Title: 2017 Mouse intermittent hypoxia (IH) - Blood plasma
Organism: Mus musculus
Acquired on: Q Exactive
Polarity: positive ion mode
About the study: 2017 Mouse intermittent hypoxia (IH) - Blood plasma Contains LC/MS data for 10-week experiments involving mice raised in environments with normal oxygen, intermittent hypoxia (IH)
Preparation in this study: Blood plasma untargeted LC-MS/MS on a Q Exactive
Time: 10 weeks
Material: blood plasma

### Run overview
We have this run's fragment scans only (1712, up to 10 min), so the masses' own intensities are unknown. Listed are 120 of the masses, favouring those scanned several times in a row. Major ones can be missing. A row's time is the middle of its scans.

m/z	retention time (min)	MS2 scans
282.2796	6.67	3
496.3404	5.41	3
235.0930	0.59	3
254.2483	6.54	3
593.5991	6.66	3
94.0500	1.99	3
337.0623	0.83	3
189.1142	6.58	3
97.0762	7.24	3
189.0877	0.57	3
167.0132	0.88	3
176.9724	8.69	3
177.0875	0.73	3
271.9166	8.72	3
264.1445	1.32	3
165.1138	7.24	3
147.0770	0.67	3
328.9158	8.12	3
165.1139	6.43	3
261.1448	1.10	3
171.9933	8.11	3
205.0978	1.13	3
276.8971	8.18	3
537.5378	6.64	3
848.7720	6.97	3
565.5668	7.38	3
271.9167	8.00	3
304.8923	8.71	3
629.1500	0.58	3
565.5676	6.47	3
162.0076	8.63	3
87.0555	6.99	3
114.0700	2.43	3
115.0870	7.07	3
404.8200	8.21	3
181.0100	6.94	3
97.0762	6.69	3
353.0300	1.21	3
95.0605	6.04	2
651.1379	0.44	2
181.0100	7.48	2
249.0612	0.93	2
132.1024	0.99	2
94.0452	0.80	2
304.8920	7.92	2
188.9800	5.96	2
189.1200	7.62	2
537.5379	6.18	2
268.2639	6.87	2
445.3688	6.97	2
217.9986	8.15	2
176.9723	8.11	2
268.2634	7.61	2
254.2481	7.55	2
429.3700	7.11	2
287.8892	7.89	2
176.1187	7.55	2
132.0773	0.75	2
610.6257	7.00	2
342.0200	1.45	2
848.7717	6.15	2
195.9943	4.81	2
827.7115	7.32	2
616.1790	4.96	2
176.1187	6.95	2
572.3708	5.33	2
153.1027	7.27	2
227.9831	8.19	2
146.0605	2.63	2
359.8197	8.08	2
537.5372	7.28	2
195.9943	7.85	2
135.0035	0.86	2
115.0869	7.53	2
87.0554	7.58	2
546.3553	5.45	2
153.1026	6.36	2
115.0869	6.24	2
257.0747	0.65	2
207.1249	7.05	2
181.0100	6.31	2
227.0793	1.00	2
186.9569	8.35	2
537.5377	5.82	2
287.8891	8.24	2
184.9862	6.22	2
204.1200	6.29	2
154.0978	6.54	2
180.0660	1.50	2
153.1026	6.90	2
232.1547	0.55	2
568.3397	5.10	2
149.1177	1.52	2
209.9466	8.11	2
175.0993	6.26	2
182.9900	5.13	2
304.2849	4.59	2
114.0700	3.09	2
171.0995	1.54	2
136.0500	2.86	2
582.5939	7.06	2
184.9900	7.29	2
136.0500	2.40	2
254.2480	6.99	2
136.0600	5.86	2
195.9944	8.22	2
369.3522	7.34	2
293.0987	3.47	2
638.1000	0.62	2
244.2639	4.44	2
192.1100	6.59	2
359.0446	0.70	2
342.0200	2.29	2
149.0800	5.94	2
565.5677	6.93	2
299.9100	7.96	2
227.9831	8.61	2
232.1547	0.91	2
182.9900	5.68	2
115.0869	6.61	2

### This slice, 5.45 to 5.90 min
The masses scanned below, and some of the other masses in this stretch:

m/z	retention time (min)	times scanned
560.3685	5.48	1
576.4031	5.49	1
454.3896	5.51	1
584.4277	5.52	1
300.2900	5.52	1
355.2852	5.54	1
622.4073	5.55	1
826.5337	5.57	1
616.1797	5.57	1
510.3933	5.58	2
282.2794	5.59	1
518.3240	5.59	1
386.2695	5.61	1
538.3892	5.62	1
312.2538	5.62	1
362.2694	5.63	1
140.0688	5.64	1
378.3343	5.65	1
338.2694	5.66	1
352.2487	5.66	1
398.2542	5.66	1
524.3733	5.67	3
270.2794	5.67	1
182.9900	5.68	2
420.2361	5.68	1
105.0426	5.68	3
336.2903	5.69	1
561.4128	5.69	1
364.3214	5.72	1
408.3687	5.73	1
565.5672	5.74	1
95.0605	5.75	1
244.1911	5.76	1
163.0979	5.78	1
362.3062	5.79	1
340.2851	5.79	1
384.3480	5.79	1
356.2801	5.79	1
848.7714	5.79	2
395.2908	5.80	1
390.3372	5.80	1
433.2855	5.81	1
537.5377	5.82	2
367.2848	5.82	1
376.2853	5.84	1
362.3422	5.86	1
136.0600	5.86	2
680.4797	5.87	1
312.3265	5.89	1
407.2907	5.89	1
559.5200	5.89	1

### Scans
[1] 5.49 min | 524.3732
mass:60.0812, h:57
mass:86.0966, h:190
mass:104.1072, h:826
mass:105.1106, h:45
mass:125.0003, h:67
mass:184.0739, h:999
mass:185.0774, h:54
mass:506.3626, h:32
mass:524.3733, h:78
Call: lysophosphatidylcholine; LPC 18:0; C26H54NO7P; [M+H]+.
Fragment ions:
  60.0812 C3H10N+
  86.0966 C5H12N+
  104.1072 C5H14NO+
  125.0003 C2H6O4P+
  184.0739 C5H15NO4P+
  524.3733 C26H55NO7P+ (precursor)

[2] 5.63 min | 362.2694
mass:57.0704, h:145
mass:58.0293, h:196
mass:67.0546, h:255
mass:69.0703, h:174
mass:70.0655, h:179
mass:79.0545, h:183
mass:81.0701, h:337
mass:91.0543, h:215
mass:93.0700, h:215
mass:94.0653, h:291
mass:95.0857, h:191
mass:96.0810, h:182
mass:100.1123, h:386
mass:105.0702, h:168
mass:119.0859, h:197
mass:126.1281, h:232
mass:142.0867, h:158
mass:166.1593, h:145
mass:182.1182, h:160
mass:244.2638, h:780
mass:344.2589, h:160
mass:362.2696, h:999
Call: The ion is C22H36NO3+. Confidence 0.98.
Fragment ions:
  57.0704 C4H9+
  58.0293 C2H4NO+
  67.0546 C5H7+
  69.0703 C5H9+
  70.0655 C4H8N+
  79.0545 C6H7+
  81.0701 C6H9+
  91.0543 C7H7+
  93.0700 C7H9+
  94.0653 C6H8N+
  95.0857 C7H11+
  96.0810 C6H10N+
  100.1123 C6H14N+
  105.0702 C8H9+
  119.0859 C9H11+
  126.1281 C8H16N+
  142.0867 C7H12NO2+
  166.1593 C11H20N+ (loss of C11H16O3)
  182.1182 C10H16NO2+ (loss of C12H20O)
  344.2589 C22H34NO2+ (loss of H2O)
  362.2696 C22H36NO3+ (precursor)

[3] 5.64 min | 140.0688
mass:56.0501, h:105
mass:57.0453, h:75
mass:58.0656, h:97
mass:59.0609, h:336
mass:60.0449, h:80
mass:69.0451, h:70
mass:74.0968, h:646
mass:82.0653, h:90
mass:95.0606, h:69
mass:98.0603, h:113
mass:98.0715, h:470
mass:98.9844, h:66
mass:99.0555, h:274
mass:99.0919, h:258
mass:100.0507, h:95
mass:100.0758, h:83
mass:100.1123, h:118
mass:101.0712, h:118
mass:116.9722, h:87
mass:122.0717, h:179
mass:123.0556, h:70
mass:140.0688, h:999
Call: Small ions: 100.0758 C5H10NO+, 100.0507 C3H6N3O+, 99.0555 C4H7N2O+, 98.0715 C4H8N3+, 98.0603 C5H8NO+, 95.0606 C5H7N2+, 69.0451 C3H5N2+, 60.0449 C2H6NO+, 59.0609 C2H7N2+, 58.0656 C3H8N+, 56.0501 C3H6N+.

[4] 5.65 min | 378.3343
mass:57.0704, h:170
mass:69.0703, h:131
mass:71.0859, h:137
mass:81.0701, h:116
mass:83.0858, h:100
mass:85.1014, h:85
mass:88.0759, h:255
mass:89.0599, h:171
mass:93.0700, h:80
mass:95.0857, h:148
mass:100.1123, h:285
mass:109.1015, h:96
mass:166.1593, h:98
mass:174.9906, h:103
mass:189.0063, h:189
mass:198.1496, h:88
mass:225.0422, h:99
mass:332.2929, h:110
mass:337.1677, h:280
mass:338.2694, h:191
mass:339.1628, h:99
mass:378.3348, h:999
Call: C22H45NNaO2+; most likely C22H45NO2 as [M+Na]+. No structure assigned. Confidence 0.87. Likely class: Fatty Acyls. This ion alone may not settle the call.
Fragment ions:
  57.0704 C4H9+
  69.0703 C5H9+
  71.0859 C5H11+
  81.0701 C6H9+
  83.0858 C6H11+
  85.1014 C6H13+
  88.0759 C4H10NO+
  93.0700 C7H9+
  95.0857 C7H11+
  100.1123 C6H14N+
  109.1015 C8H13+
  166.1593 C11H20N+
  332.2929 C20H39NNaO+ (loss of C2H6O)
  378.3348 C22H45NNaO2+ (precursor)

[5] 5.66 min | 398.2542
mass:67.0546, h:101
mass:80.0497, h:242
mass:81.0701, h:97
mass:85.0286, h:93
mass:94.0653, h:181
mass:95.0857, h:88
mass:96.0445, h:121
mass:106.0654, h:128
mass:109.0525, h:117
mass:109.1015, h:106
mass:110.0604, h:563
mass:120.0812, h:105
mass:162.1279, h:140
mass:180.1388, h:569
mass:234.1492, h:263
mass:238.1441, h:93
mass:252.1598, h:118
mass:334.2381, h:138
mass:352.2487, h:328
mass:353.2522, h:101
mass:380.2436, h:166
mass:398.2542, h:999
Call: The ion is C21H36NO6+. Confidence 0.97.
Fragment ions:
  67.0546 C5H7+
  80.0497 C5H6N+
  81.0701 C6H9+
  85.0286 C4H5O2+
  94.0653 C6H8N+
  95.0857 C7H11+
  96.0445 C5H6NO+
  106.0654 C7H8N+
  109.0525 C6H7NO+•
  109.1015 C8H13+
  110.0604 C6H8NO+
  120.0812 C8H10N+
  162.1279 C11H16N+
  180.1388 C11H18NO+
  234.1492 C14H20NO2+ (loss of C7H16O4)
  238.1441 C13H20NO3+ (loss of C8H16O3)
  252.1598 C14H22NO3+ (loss of C7H14O3)
  334.2381 C20H32NO3+ (loss of CH2O2 + H2O)
  352.2487 C20H34NO4+ (loss of CH2O2)
  380.2436 C21H34NO5+ (loss of H2O)
  398.2542 C21H36NO6+ (precursor)

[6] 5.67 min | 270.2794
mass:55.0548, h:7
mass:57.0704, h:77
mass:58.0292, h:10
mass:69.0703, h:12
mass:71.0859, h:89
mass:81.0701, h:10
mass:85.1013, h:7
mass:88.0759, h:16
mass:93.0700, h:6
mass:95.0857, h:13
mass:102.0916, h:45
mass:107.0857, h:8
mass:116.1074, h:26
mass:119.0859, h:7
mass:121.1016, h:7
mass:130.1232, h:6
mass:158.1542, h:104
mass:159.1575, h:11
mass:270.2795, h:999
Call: C17H36NO+; most likely C17H35NO as [M+H]+. No structure assigned. Confidence 0.92.
Chance of each structure for C17H35NO [M+H]+:
  N,N-bis(2-ethylhexyl)formamide, CCCCC(CC)CN(C=O)CC(CC)CCCC (0.28)
  N,N-dioctylformamide, CCCCCCCCN(C=O)CCCCCCCC (0.06)
  N-octylnonanamide, CCCCCCCCNC(=O)CCCCCCCC (0.04)
  other (0.62)
Fragment ions:
  55.0548 C4H7+
  57.0704 C4H9+
  58.0292 C2H4NO+
  69.0703 C5H9+
  71.0859 C5H11+ (loss of C12H25NO)
  81.0701 C6H9+
  85.1013 C6H13+ (loss of C11H23NO)
  88.0759 C4H10NO+ (loss of C13H26)
  93.0700 C7H9+
  95.0857 C7H11+
  102.0916 C5H12NO+ (loss of C12H24)
  107.0857 C8H11+
  116.1074 C6H14NO+ (loss of C11H22)
  121.1016 C9H13+
  130.1232 C7H16NO+ (loss of C10H20)
  158.1542 C9H20NO+ (loss of C8H16)
  270.2795 C17H36NO+ (precursor)

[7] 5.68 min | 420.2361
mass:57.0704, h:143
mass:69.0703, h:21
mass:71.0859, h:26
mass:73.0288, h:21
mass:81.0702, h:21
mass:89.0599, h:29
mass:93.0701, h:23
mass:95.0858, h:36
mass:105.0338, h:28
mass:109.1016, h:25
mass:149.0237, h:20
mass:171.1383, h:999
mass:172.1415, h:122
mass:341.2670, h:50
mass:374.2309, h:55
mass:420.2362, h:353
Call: The ion is C21H35NNaO6+. This ion alone may not settle the call. Confidence 0.93.
Fragment ions:
  57.0704 C4H9+
  171.1383 C10H19O2+
  374.2309 C20H33NNaO4+ (loss of CH2O2)
  420.2362 C21H35NNaO6+ (precursor)

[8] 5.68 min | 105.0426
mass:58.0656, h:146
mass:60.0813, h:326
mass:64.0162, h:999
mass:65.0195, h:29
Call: The ion is C4H6N2Na+. This ion alone may not settle the call. Confidence 0.97.
Fragment ions:
  64.0162 C2H3NNa+ (loss of C2H3N)

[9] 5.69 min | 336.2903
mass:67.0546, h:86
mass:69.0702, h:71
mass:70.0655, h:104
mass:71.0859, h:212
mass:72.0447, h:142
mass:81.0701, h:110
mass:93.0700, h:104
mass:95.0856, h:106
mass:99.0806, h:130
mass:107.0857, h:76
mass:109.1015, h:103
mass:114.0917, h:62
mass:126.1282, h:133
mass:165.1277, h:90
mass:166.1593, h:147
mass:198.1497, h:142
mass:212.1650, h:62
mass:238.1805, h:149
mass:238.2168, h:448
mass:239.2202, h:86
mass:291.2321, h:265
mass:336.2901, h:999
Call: The ion is C21H38NO2+. Confidence 0.91.
Fragment ions:
  67.0546 C5H7+
  69.0702 C5H9+
  70.0655 C4H8N+
  71.0859 C5H11+
  72.0447 C3H6NO+
  81.0701 C6H9+
  93.0700 C7H9+
  95.0856 C7H11+
  99.0806 C6H11O+
  107.0857 C8H11+
  109.1015 C8H13+
  114.0917 C6H12NO+
  126.1282 C8H16N+
  165.1277 C11H17O+ (loss of C10H21NO)
  166.1593 C11H20N+ (loss of C10H18O2)
  198.1497 C11H20NO2+ (loss of C10H18)
  212.1650 C12H22NO2+ (loss of C9H16)
  238.1805 C14H24NO2+ (loss of C7H14)
  238.2168 C15H28NO+ (loss of C6H10O)
  291.2321 C19H31O2+ (loss of C2H7N)
  336.2901 C21H38NO2+ (precursor)

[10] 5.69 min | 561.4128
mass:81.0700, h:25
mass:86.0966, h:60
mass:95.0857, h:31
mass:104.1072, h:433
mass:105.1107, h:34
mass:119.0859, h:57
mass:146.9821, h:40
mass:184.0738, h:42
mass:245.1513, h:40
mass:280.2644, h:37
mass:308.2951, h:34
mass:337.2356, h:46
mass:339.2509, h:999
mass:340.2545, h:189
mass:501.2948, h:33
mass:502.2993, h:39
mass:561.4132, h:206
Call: C32H58NaO6+; most likely C32H58O6 as [M+Na]+. No structure assigned. Confidence 0.81.
Fragment ions:
  119.0859 C9H11+
  337.2356 C18H34NaO4+
  339.2509 C18H36NaO4+
  561.4132 C32H58NaO6+ (precursor)

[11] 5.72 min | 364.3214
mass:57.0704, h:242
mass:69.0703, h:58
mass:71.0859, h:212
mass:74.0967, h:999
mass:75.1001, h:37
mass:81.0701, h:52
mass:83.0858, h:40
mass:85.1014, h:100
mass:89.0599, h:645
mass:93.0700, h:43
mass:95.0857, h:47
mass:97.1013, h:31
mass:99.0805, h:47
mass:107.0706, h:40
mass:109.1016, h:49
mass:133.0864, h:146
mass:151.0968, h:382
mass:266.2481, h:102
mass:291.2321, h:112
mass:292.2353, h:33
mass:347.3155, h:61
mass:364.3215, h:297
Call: Tentatively the lipid FA 19:3;O amide of isobutylamine (C23H41NO2, [M+H]+). Confidence 0.53.
Fragment ions:
  57.0704 C4H9+
  69.0703 C5H9+
  71.0859 C5H11+
  74.0967 C4H12N+
  81.0701 C6H9+
  85.1014 C6H13+
  93.0700 C7H9+
  95.0857 C7H11+
  99.0805 C6H11O+
  109.1016 C8H13+
  266.2481 C17H32NO+ (loss of C6H10O)
  291.2321 C19H31O2+ (loss of C4H11N)
  364.3215 C23H42NO2+ (precursor)

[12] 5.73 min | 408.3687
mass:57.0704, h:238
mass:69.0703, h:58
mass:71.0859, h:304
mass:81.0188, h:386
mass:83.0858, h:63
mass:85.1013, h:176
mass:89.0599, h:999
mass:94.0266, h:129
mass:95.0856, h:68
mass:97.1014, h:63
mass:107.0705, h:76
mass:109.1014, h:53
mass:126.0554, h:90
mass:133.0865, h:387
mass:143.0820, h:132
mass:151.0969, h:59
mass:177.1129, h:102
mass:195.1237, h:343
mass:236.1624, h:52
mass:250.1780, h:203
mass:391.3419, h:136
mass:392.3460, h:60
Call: C22H50NO5+; most likely C22H46O5 as [M+NH4]+. No structure assigned. Confidence 0.71.
Chance of each structure for C22H46O5 [M+NH4]+:
  2-[2-[2-(2-tetradecoxyethoxy)ethoxy]ethoxy]ethanol, CCCCCCCCCCCCCCOCCOCCOCCOCCO (0.41)
  other (0.59)
Fragment ions:
  57.0704 C4H9+
  69.0703 C5H9+
  71.0859 C5H11+
  83.0858 C6H11+
  85.1013 C6H13+
  95.0856 C7H11+
  97.1014 C7H13+
  107.0705 C4H11O3+
  109.1014 C8H13+
  151.0969 C6H15O4+
  195.1237 C8H19O5+
  391.3419 C22H47O5+ (loss of NH3)

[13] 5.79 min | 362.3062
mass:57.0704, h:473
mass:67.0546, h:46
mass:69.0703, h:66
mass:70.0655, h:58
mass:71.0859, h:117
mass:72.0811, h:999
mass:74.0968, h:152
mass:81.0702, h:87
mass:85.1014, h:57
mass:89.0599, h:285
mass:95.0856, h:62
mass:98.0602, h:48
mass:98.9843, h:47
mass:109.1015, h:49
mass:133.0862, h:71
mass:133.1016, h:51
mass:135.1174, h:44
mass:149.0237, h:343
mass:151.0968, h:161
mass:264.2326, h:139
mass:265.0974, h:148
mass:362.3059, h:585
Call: Tentative composition C23H40NO2+. Confidence 0.80.
Fragment ions:
  57.0704 C4H9+
  67.0546 C5H7+
  69.0703 C5H9+
  70.0655 C4H8N+
  71.0859 C5H11+
  72.0811 C4H10N+
  74.0968 C4H12N+
  81.0702 C6H9+
  85.1014 C6H13+
  95.0856 C7H11+
  98.0602 C5H8NO+
  109.1015 C8H13+
  133.1016 C10H13+
  135.1174 C10H15+
  264.2326 C17H30NO+ (loss of C6H10O)
  362.3059 C23H40NO2+ (precursor)

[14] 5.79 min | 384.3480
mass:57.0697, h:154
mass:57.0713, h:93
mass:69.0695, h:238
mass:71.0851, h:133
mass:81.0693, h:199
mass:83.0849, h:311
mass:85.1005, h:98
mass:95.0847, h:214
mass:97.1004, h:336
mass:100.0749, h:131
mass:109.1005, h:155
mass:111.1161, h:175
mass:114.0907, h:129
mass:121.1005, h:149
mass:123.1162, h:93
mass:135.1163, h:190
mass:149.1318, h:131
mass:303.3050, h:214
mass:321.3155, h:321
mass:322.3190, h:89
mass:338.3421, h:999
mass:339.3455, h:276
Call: Precursor loses CH2O2 to 338.3421. Small ions: 71.0851 C5H11+, 69.0695 C5H9+, 57.0697 C4H9+.

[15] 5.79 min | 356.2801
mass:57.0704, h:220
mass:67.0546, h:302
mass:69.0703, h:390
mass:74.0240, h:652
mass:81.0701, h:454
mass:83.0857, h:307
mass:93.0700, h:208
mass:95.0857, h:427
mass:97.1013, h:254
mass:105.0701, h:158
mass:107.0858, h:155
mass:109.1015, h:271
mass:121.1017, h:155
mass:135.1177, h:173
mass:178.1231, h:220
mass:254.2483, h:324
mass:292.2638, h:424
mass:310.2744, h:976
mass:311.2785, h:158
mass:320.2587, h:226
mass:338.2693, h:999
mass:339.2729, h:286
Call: C20H38NO4+; most likely C20H37NO4 as [M+H]+. No structure assigned. Confidence 0.95.
Fragment ions:
  57.0704 C4H9+
  67.0546 C5H7+
  69.0703 C5H9+
  74.0240 C2H4NO2+
  81.0701 C6H9+
  83.0857 C6H11+
  93.0700 C7H9+
  95.0857 C7H11+
  97.1013 C7H13+
  105.0701 C8H9+
  107.0858 C8H11+
  109.1015 C8H13+
  121.1017 C9H13+
  135.1177 C10H15+
  178.1231 C11H16NO+
  254.2483 C16H32NO+ (loss of C4H6O3)
  292.2638 C19H34NO+ (loss of CH2O2 + H2O)
  310.2744 C19H36NO2+ (loss of CH2O2)
  320.2587 C20H34NO2+ (loss of 2 H2O)
  338.2693 C20H36NO3+ (loss of H2O)

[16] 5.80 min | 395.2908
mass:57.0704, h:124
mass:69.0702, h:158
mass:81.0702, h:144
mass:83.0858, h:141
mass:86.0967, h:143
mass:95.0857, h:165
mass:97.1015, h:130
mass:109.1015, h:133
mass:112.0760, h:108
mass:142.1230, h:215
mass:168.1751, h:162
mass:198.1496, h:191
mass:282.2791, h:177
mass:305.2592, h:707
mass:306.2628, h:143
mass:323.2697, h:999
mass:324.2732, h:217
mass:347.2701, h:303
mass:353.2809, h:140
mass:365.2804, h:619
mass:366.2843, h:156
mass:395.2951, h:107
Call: Precursor loses CH2O to 365.2804, C2H2O to 353.2809. Formula candidates: C22H39N2O4+, score 0.59. Top candidate: [M+H]+ of C22H38N2O4. Under C22H39N2O4+: assigned ions: 365.2804 C21H37N2O3+, 353.2809 C20H37N2O3+, 347.2701 C21H35N2O2+, 323.2697 C19H35N2O2+, 305.2592 C19H33N2O+, 282.2791 C18H36NO+, 198.1496 C11H20NO2+, 168.1751 C11H22N+, 142.1230 C8H16NO+, 112.0760 C6H10NO+, 109.1015 C8H13+, 97.1015 C7H13+, 95.0857 C7H11+, 86.0967 C5H12N+, 83.0858 C6H11+, 81.0702 C6H9+, 69.0702 C5H9+, 57.0704 C4H9+.

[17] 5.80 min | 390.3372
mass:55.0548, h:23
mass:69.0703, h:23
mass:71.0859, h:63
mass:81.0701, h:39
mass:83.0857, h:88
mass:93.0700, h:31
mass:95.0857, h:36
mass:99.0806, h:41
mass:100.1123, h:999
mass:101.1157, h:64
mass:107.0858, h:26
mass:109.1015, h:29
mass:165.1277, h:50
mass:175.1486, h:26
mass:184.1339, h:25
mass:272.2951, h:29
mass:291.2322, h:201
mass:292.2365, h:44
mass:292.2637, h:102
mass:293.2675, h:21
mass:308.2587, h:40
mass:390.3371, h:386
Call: The ion is C25H44NO2+. Confidence 0.99.
Fragment ions:
  71.0859 C5H11+
  83.0857 C6H11+
  99.0806 C6H11O+
  100.1123 C6H14N+
  165.1277 C11H17O+
  291.2322 C19H31O2+ (loss of C6H13N)
  292.2637 C19H34NO+ (loss of C6H10O)
  390.3371 C25H44NO2+ (precursor)

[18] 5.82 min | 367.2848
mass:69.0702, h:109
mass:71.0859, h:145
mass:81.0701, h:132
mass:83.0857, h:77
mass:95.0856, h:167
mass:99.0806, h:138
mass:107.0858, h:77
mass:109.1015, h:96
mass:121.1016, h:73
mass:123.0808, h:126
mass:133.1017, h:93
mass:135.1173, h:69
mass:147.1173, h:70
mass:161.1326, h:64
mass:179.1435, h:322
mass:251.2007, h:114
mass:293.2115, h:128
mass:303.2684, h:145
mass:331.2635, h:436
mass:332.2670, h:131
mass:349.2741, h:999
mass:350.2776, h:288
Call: C22H39O4+; most likely C22H38O4 as [M+H]+. No structure assigned. Confidence 0.92.
Fragment ions:
  69.0702 C5H9+
  71.0859 C5H11+
  81.0701 C6H9+
  83.0857 C6H11+
  95.0856 C7H11+
  99.0806 C6H11O+
  107.0858 C8H11+
  109.1015 C8H13+
  121.1016 C9H13+
  123.0808 C8H11O+
  133.1017 C10H13+
  135.1173 C10H15+
  147.1173 C11H15+
  161.1326 C12H17+
  179.1435 C12H19O+ (loss of C10H20O3)
  251.2007 C16H27O2+ (loss of C6H12O2)
  293.2115 C18H29O3+ (loss of C4H10O)
  303.2684 C21H35O+ (loss of CH2O2 + H2O)
  331.2635 C22H35O2+ (loss of 2 H2O)
  349.2741 C22H37O3+ (loss of H2O)

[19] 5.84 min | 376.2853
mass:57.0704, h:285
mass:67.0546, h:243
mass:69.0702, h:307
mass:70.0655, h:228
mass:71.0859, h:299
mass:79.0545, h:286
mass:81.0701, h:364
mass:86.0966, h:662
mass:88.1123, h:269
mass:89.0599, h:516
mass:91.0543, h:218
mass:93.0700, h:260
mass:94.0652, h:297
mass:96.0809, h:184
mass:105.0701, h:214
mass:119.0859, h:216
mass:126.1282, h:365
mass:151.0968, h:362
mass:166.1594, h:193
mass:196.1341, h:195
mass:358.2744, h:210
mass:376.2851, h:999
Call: The ion is C23H38NO3+. Confidence 0.98.
Fragment ions:
  57.0704 C4H9+
  67.0546 C5H7+
  69.0702 C5H9+
  70.0655 C4H8N+
  71.0859 C5H11+
  79.0545 C6H7+
  81.0701 C6H9+
  86.0966 C5H12N+
  88.1123 C5H14N+
  91.0543 C7H7+
  93.0700 C7H9+
  94.0652 C6H8N+
  96.0809 C6H10N+
  105.0701 C8H9+
  119.0859 C9H11+
  126.1282 C8H16N+
  166.1594 C11H20N+
  196.1341 C11H18NO2+ (loss of C12H20O)
  358.2744 C23H36NO2+ (loss of H2O)
  376.2851 C23H38NO3+ (precursor)

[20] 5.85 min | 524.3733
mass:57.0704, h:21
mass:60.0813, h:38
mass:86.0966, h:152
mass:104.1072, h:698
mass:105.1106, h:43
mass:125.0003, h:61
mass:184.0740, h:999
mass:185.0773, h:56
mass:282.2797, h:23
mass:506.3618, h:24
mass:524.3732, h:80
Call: Level 3: LPC 18:0 | C26H54NO7P | [M+H]+. Branching and the place of the chain on the backbone are not determined.
Fragment ions:
  86.0966 C5H12N+
  104.1072 C5H14NO+
  125.0003 C2H6O4P+
  184.0740 C5H15NO4P+
  524.3732 C26H55NO7P+ (precursor)

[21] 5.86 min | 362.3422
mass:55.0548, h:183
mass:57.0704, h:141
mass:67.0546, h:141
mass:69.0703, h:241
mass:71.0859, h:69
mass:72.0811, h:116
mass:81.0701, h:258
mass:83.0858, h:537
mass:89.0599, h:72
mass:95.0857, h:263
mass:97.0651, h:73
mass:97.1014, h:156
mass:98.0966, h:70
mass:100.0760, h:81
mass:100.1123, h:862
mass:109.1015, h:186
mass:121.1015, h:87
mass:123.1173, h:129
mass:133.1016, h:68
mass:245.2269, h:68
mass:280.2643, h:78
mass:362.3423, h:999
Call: C24H44NO+; most likely C24H43NO as [M+H]+. No structure assigned. Confidence 0.72.
Fragment ions:
  55.0548 C4H7+
  57.0704 C4H9+
  67.0546 C5H7+
  69.0703 C5H9+
  71.0859 C5H11+
  72.0811 C4H10N+
  81.0701 C6H9+
  83.0858 C6H11+
  95.0857 C7H11+
  97.0651 C6H9O+
  97.1014 C7H13+
  98.0966 C6H12N+
  100.0760 C5H10NO+
  100.1123 C6H14N+
  109.1015 C8H13+
  121.1015 C9H13+
  123.1173 C9H15+
  133.1016 C10H13+
  245.2269 C18H29+ (loss of C6H15NO)
  280.2643 C18H34NO+ (loss of C6H10)
  362.3423 C24H44NO+ (precursor)

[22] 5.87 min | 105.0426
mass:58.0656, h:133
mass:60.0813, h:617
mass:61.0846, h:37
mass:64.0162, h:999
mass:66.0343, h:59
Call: The ion is C4H6N2Na+. This ion alone may not settle the call. Confidence 0.97.
Fragment ions:
  64.0162 C2H3NNa+ (loss of C2H3N)
  66.0343 C4H4N+ (loss of H2NNa)

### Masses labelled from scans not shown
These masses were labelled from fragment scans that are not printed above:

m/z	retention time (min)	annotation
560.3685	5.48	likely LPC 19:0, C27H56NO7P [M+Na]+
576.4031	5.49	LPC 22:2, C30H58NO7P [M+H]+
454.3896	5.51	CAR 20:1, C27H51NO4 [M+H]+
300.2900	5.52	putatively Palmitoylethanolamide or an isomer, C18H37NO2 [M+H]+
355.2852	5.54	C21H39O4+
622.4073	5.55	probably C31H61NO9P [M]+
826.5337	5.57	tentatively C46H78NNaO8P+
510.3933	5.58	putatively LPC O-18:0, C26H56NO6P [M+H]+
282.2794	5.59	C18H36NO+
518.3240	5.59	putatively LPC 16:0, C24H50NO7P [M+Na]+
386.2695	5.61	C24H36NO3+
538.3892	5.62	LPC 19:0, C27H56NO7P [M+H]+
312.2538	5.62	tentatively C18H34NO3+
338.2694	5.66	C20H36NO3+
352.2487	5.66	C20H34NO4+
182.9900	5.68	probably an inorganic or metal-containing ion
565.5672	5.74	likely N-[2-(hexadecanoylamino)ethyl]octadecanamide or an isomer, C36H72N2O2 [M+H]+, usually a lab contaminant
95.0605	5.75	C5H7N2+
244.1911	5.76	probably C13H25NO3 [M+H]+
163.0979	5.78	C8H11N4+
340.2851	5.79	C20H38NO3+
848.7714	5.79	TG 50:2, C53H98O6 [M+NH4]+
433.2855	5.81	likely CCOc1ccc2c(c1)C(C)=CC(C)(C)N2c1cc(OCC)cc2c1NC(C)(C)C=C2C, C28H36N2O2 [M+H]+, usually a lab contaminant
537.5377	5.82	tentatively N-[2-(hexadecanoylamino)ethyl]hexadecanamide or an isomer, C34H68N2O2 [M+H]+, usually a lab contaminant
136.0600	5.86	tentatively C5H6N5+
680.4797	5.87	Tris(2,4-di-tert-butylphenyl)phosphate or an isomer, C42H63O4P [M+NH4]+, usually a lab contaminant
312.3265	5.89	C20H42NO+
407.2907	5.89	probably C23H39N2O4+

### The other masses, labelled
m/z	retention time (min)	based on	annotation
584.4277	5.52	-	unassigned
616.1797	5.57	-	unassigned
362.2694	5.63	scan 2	C22H36NO3+
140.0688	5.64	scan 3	unassigned
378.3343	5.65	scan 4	probably C22H45NO2 [M+Na]+
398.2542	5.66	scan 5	C21H36NO6+
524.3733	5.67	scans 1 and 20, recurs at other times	LPC 18:0, C26H54NO7P [M+H]+ (perhaps background, or a peak's tail)
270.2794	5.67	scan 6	probably C17H35NO [M+H]+
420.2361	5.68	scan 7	probably C21H35NNaO6+
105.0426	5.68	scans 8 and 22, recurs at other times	probably C4H6N2Na+ (perhaps background, or a peak's tail)
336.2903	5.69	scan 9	C21H38NO2+
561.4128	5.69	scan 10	probably C32H58O6 [M+Na]+
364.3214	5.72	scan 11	tentatively FA 19:3;O amide of isobutylamine, C23H41NO2 [M+H]+
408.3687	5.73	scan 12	probably C22H46O5 [M+NH4]+
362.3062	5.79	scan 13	tentatively C23H40NO2+
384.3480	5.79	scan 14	unassigned
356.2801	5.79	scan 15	probably C20H37NO4 [M+H]+
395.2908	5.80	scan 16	unassigned
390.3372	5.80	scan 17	C25H44NO2+
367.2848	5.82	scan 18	probably C22H38O4 [M+H]+
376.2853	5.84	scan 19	C23H38NO3+
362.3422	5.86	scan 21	probably C24H43NO [M+H]+
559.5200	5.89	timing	probably [M+Na]+ of the molecule that gives 537.5377 (tentatively N-[2-(hexadecanoylamino)ethyl]hexadecanamide or an isomer), usually a lab contaminant

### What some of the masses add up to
- At 5.82 min, 2 masses probably come from one molecule, tentatively N-[2-(hexadecanoylamino)ethyl]hexadecanamide or an isomer (C34H68N2O2), usually a lab contaminant: 537.5377 [M+H]+ and 559.5200 [M+Na]+.